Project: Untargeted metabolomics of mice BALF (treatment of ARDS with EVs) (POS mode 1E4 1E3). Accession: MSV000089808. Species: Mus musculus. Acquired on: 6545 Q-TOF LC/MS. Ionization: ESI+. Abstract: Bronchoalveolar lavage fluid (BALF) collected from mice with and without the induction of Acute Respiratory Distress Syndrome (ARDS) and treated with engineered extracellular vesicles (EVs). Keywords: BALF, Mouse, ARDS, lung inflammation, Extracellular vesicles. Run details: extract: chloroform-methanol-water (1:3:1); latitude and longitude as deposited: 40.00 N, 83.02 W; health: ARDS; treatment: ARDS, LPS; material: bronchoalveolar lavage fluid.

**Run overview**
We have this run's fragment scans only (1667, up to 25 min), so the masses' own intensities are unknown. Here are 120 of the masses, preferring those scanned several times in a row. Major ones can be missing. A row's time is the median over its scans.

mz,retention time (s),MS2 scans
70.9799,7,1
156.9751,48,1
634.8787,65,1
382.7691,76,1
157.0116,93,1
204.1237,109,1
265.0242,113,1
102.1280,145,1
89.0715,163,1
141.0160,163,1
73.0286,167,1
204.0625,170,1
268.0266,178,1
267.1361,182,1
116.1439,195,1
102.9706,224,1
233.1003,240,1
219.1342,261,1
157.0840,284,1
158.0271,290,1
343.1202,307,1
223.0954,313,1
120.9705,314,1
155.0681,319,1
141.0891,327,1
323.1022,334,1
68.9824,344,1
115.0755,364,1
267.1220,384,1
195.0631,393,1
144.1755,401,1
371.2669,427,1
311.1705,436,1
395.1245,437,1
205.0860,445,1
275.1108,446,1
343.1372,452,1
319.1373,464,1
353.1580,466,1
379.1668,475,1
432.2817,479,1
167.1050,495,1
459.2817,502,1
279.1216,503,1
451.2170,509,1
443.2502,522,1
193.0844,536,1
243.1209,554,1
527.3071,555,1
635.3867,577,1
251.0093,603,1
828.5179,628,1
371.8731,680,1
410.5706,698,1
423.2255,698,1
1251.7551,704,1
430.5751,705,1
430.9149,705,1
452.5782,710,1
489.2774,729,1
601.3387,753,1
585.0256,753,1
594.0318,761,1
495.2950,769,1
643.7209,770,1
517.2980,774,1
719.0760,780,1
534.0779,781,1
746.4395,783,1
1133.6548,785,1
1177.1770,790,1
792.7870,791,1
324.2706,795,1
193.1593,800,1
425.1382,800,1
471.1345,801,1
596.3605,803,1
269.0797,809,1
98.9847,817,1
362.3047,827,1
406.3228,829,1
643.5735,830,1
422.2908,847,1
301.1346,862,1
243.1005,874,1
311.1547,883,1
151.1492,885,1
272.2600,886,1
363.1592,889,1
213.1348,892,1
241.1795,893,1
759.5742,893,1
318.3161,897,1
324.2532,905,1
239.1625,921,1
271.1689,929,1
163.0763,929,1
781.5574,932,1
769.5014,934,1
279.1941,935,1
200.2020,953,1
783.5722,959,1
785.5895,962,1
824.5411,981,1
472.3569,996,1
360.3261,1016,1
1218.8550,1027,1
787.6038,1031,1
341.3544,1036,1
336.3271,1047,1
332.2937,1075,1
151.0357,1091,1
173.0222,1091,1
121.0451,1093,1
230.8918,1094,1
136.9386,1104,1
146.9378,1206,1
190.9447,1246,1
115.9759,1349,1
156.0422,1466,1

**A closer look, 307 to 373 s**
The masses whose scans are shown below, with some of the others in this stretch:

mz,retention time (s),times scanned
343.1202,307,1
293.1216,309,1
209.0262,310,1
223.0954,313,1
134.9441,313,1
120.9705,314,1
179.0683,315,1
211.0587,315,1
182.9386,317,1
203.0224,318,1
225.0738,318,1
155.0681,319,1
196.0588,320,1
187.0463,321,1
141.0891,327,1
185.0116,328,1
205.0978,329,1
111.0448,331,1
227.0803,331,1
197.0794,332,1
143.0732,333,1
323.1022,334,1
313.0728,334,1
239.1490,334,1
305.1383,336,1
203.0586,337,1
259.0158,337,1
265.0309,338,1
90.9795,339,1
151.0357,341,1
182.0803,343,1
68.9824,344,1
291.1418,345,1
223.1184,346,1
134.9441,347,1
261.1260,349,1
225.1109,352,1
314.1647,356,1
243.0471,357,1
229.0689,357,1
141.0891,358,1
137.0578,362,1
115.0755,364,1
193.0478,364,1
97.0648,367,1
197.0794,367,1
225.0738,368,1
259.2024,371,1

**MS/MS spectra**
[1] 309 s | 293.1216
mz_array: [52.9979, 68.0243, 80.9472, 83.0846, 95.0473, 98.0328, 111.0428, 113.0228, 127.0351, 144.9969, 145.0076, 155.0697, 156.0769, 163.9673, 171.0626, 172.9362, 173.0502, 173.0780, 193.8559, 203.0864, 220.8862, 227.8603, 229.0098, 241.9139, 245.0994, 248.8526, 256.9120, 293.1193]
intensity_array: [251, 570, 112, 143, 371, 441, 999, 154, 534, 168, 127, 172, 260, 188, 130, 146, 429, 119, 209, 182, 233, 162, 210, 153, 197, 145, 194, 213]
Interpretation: No annotation.

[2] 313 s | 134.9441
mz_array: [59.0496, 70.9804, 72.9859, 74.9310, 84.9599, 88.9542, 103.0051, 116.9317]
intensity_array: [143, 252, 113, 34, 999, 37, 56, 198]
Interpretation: Likely inorganic or metal-containing ion. (p = 0.80)

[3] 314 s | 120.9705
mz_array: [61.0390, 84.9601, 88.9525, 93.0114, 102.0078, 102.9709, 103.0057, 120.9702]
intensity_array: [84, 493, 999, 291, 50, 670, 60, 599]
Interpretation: Likely inorganic or metal-containing ion. (p = 0.80)

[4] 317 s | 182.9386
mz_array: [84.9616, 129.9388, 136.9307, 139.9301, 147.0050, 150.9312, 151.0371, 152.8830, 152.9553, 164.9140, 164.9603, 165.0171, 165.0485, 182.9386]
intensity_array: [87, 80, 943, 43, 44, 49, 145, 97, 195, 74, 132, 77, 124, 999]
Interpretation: Likely inorganic or metal-containing ion. This scan alone may not settle the call. (p = 0.77)

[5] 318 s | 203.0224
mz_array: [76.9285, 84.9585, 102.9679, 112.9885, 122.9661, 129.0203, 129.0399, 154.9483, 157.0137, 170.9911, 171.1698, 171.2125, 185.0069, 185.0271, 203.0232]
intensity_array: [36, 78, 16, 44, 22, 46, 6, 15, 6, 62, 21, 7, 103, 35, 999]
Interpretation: Likely inorganic or metal-containing ion. This scan alone may not settle the call. (p = 0.78)

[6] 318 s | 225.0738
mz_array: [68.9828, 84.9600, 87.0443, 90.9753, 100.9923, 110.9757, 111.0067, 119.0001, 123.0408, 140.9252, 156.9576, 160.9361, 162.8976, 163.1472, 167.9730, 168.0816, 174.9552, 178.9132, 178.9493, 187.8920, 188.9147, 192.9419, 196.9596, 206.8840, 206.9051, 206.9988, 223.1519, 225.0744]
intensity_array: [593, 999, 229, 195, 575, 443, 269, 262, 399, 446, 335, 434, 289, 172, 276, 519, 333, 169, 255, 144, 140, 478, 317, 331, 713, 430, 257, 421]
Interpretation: Not annotated.

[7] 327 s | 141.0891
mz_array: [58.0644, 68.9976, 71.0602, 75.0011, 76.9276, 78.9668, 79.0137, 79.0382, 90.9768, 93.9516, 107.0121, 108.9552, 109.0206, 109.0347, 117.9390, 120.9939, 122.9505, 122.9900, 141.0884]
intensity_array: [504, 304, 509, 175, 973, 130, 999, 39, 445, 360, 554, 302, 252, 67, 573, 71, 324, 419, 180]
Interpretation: Unassigned.

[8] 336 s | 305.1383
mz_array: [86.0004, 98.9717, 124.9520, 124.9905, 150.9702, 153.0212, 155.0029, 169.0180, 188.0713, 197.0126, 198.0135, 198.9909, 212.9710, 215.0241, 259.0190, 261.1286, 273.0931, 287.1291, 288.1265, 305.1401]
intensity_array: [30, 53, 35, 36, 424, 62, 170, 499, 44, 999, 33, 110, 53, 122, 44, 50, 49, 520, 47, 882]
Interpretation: Ion formula probably C17H21O5+. Some main peaks are unassigned, so the spectrum may be mixed.

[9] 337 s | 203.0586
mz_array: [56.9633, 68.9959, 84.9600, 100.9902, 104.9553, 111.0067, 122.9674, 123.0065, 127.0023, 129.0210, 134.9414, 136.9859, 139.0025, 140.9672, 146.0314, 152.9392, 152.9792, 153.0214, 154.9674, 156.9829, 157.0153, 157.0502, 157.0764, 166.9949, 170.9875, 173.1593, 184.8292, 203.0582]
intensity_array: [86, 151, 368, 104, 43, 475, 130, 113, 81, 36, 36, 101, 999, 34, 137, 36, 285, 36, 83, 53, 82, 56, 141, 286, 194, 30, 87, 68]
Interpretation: Unknown.

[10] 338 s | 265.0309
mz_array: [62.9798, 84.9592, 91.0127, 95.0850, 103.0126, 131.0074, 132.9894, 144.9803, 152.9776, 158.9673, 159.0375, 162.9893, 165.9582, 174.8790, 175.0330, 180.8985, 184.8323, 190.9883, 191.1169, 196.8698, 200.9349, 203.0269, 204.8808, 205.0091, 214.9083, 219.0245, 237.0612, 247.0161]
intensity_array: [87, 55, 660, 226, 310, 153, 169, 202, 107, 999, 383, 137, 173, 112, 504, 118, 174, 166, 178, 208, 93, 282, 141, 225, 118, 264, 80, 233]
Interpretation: Neutral losses: CH2O2 to 219.0245, C2H4O2 to 205.0091.

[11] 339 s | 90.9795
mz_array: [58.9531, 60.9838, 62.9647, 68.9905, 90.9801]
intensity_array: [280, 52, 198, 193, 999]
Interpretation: Likely inorganic or metal-containing ion. (p = 0.65)

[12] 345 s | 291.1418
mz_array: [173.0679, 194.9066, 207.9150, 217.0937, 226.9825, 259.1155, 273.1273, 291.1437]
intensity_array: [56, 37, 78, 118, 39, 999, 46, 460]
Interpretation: Neutral losses: CH4O to 259.1155.

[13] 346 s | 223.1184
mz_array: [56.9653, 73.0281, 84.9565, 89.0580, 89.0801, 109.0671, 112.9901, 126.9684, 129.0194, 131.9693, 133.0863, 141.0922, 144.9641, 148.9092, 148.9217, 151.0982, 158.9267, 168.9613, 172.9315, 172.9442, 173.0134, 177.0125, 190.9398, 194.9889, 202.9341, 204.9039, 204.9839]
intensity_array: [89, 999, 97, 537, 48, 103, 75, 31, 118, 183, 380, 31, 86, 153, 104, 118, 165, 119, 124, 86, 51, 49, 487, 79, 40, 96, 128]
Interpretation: Ion formula probably C9H19O6+. Some main peaks are unassigned, so the spectrum may be mixed.

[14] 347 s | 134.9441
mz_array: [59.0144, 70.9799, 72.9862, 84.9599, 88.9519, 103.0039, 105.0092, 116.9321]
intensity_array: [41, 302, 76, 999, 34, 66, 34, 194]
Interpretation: Likely inorganic or metal-containing ion. (p = 0.80)

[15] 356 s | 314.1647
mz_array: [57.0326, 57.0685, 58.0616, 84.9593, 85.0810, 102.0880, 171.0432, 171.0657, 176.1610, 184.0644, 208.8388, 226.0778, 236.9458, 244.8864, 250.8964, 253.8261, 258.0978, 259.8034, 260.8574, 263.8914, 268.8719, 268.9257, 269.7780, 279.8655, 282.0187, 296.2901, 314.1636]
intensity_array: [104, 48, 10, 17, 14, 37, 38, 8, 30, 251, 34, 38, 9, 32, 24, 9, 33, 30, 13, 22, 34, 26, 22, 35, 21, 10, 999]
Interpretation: [M+H]+ of C12H27NO6S, probably CCCCOCC(O)C[N+](C)(C)CC(O)CS(=O)(=O)[O-].

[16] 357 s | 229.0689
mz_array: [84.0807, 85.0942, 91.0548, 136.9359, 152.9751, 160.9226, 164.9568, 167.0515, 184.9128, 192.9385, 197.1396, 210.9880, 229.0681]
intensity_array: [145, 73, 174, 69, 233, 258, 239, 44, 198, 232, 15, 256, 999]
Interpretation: Unassigned.

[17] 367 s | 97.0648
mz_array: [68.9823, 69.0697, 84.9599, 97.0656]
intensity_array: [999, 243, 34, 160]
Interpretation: Ion formula probably C6H9O+. Another ion of the same compound would help confirm this. Some main peaks are unassigned, so the spectrum may be mixed.

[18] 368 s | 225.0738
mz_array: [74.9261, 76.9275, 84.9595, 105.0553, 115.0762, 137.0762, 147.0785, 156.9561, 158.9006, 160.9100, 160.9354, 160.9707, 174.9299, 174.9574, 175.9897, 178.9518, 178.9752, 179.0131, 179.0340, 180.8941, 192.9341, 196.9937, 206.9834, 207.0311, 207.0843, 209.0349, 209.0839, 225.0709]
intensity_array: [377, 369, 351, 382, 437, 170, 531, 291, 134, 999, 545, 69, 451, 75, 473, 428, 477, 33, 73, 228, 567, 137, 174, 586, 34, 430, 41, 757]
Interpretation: Not annotated.

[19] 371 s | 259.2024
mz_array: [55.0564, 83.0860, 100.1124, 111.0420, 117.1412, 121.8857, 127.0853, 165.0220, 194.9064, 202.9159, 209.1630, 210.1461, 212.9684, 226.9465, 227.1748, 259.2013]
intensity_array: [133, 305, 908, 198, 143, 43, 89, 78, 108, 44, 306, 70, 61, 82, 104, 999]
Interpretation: Likely formula C13H26N2O3 ([M+H]+, ion C13H27N2O3+). (p = 0.92). Class: Fatty Acyls. This scan alone may not settle the call.
Structure candidates for C13H26N2O3 [M+H]+, most likely first: 0.41 methyl 6-(6-aminohexylamino)-6-oxohexanoate, COC(=O)CCCCC(=O)NCCCCCCN | 0.16 7-(6-aminohexylamino)-7-oxoheptanoic acid, NCCCCCCNC(=O)CCCCCC(=O)O | 0.43 other
Peaks: 259.2013: C13H27N2O3+ (precursor) | 227.1748: C12H23N2O2+ | 100.1124: C6H14N+ | 83.0860: C6H11+

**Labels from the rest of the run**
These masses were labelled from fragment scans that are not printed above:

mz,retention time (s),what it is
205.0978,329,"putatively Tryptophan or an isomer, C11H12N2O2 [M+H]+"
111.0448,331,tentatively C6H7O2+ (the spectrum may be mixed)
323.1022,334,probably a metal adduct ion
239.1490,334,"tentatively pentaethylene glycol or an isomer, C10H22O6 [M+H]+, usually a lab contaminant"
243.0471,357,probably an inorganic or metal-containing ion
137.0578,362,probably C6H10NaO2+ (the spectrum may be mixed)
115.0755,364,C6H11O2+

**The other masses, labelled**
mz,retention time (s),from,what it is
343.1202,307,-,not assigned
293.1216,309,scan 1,not assigned
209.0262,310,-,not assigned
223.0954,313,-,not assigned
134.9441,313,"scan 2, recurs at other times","probably an inorganic or metal-containing ion (perhaps background, or a peak's tail)"
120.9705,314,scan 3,probably an inorganic or metal-containing ion
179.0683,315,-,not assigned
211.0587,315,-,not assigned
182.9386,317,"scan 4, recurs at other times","probably an inorganic or metal-containing ion (perhaps background, or a peak's tail)"
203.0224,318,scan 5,probably an inorganic or metal-containing ion
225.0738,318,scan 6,not assigned
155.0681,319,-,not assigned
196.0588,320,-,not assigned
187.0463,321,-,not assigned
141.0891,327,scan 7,not assigned
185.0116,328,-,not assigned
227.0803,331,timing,probably [M+Na]+ of the molecule that gives 205.0978 (putatively Tryptophan or an isomer)
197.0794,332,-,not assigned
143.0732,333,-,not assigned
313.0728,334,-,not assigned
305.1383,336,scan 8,tentatively C17H21O5+ (the spectrum may be mixed)
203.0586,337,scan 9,not assigned
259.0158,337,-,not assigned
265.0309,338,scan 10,not assigned
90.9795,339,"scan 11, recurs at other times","probably an inorganic or metal-containing ion (perhaps background, or a peak's tail)"
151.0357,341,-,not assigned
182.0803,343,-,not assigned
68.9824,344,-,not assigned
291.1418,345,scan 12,not assigned
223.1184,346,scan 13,tentatively C9H19O6+ (the spectrum may be mixed)
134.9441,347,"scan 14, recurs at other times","probably an inorganic or metal-containing ion (perhaps background, or a peak's tail)"
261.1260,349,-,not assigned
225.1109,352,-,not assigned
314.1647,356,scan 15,"likely CCCCOCC(O)C[N+](C)(C)CC(O)CS(=O)(=O)[O-], C12H27NO6S [M+H]+"
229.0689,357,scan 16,not assigned
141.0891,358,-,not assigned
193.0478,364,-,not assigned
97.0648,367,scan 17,tentatively C6H9O+ (the spectrum may be mixed)
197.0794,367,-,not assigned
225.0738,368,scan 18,not assigned
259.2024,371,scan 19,probably C13H26N2O3 [M+H]+

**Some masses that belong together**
- At 329 s, 2 masses probably come from one molecule, putatively Tryptophan or an isomer (C11H12N2O2): 205.0978 [M+H]+ and 227.0803 [M+Na]+.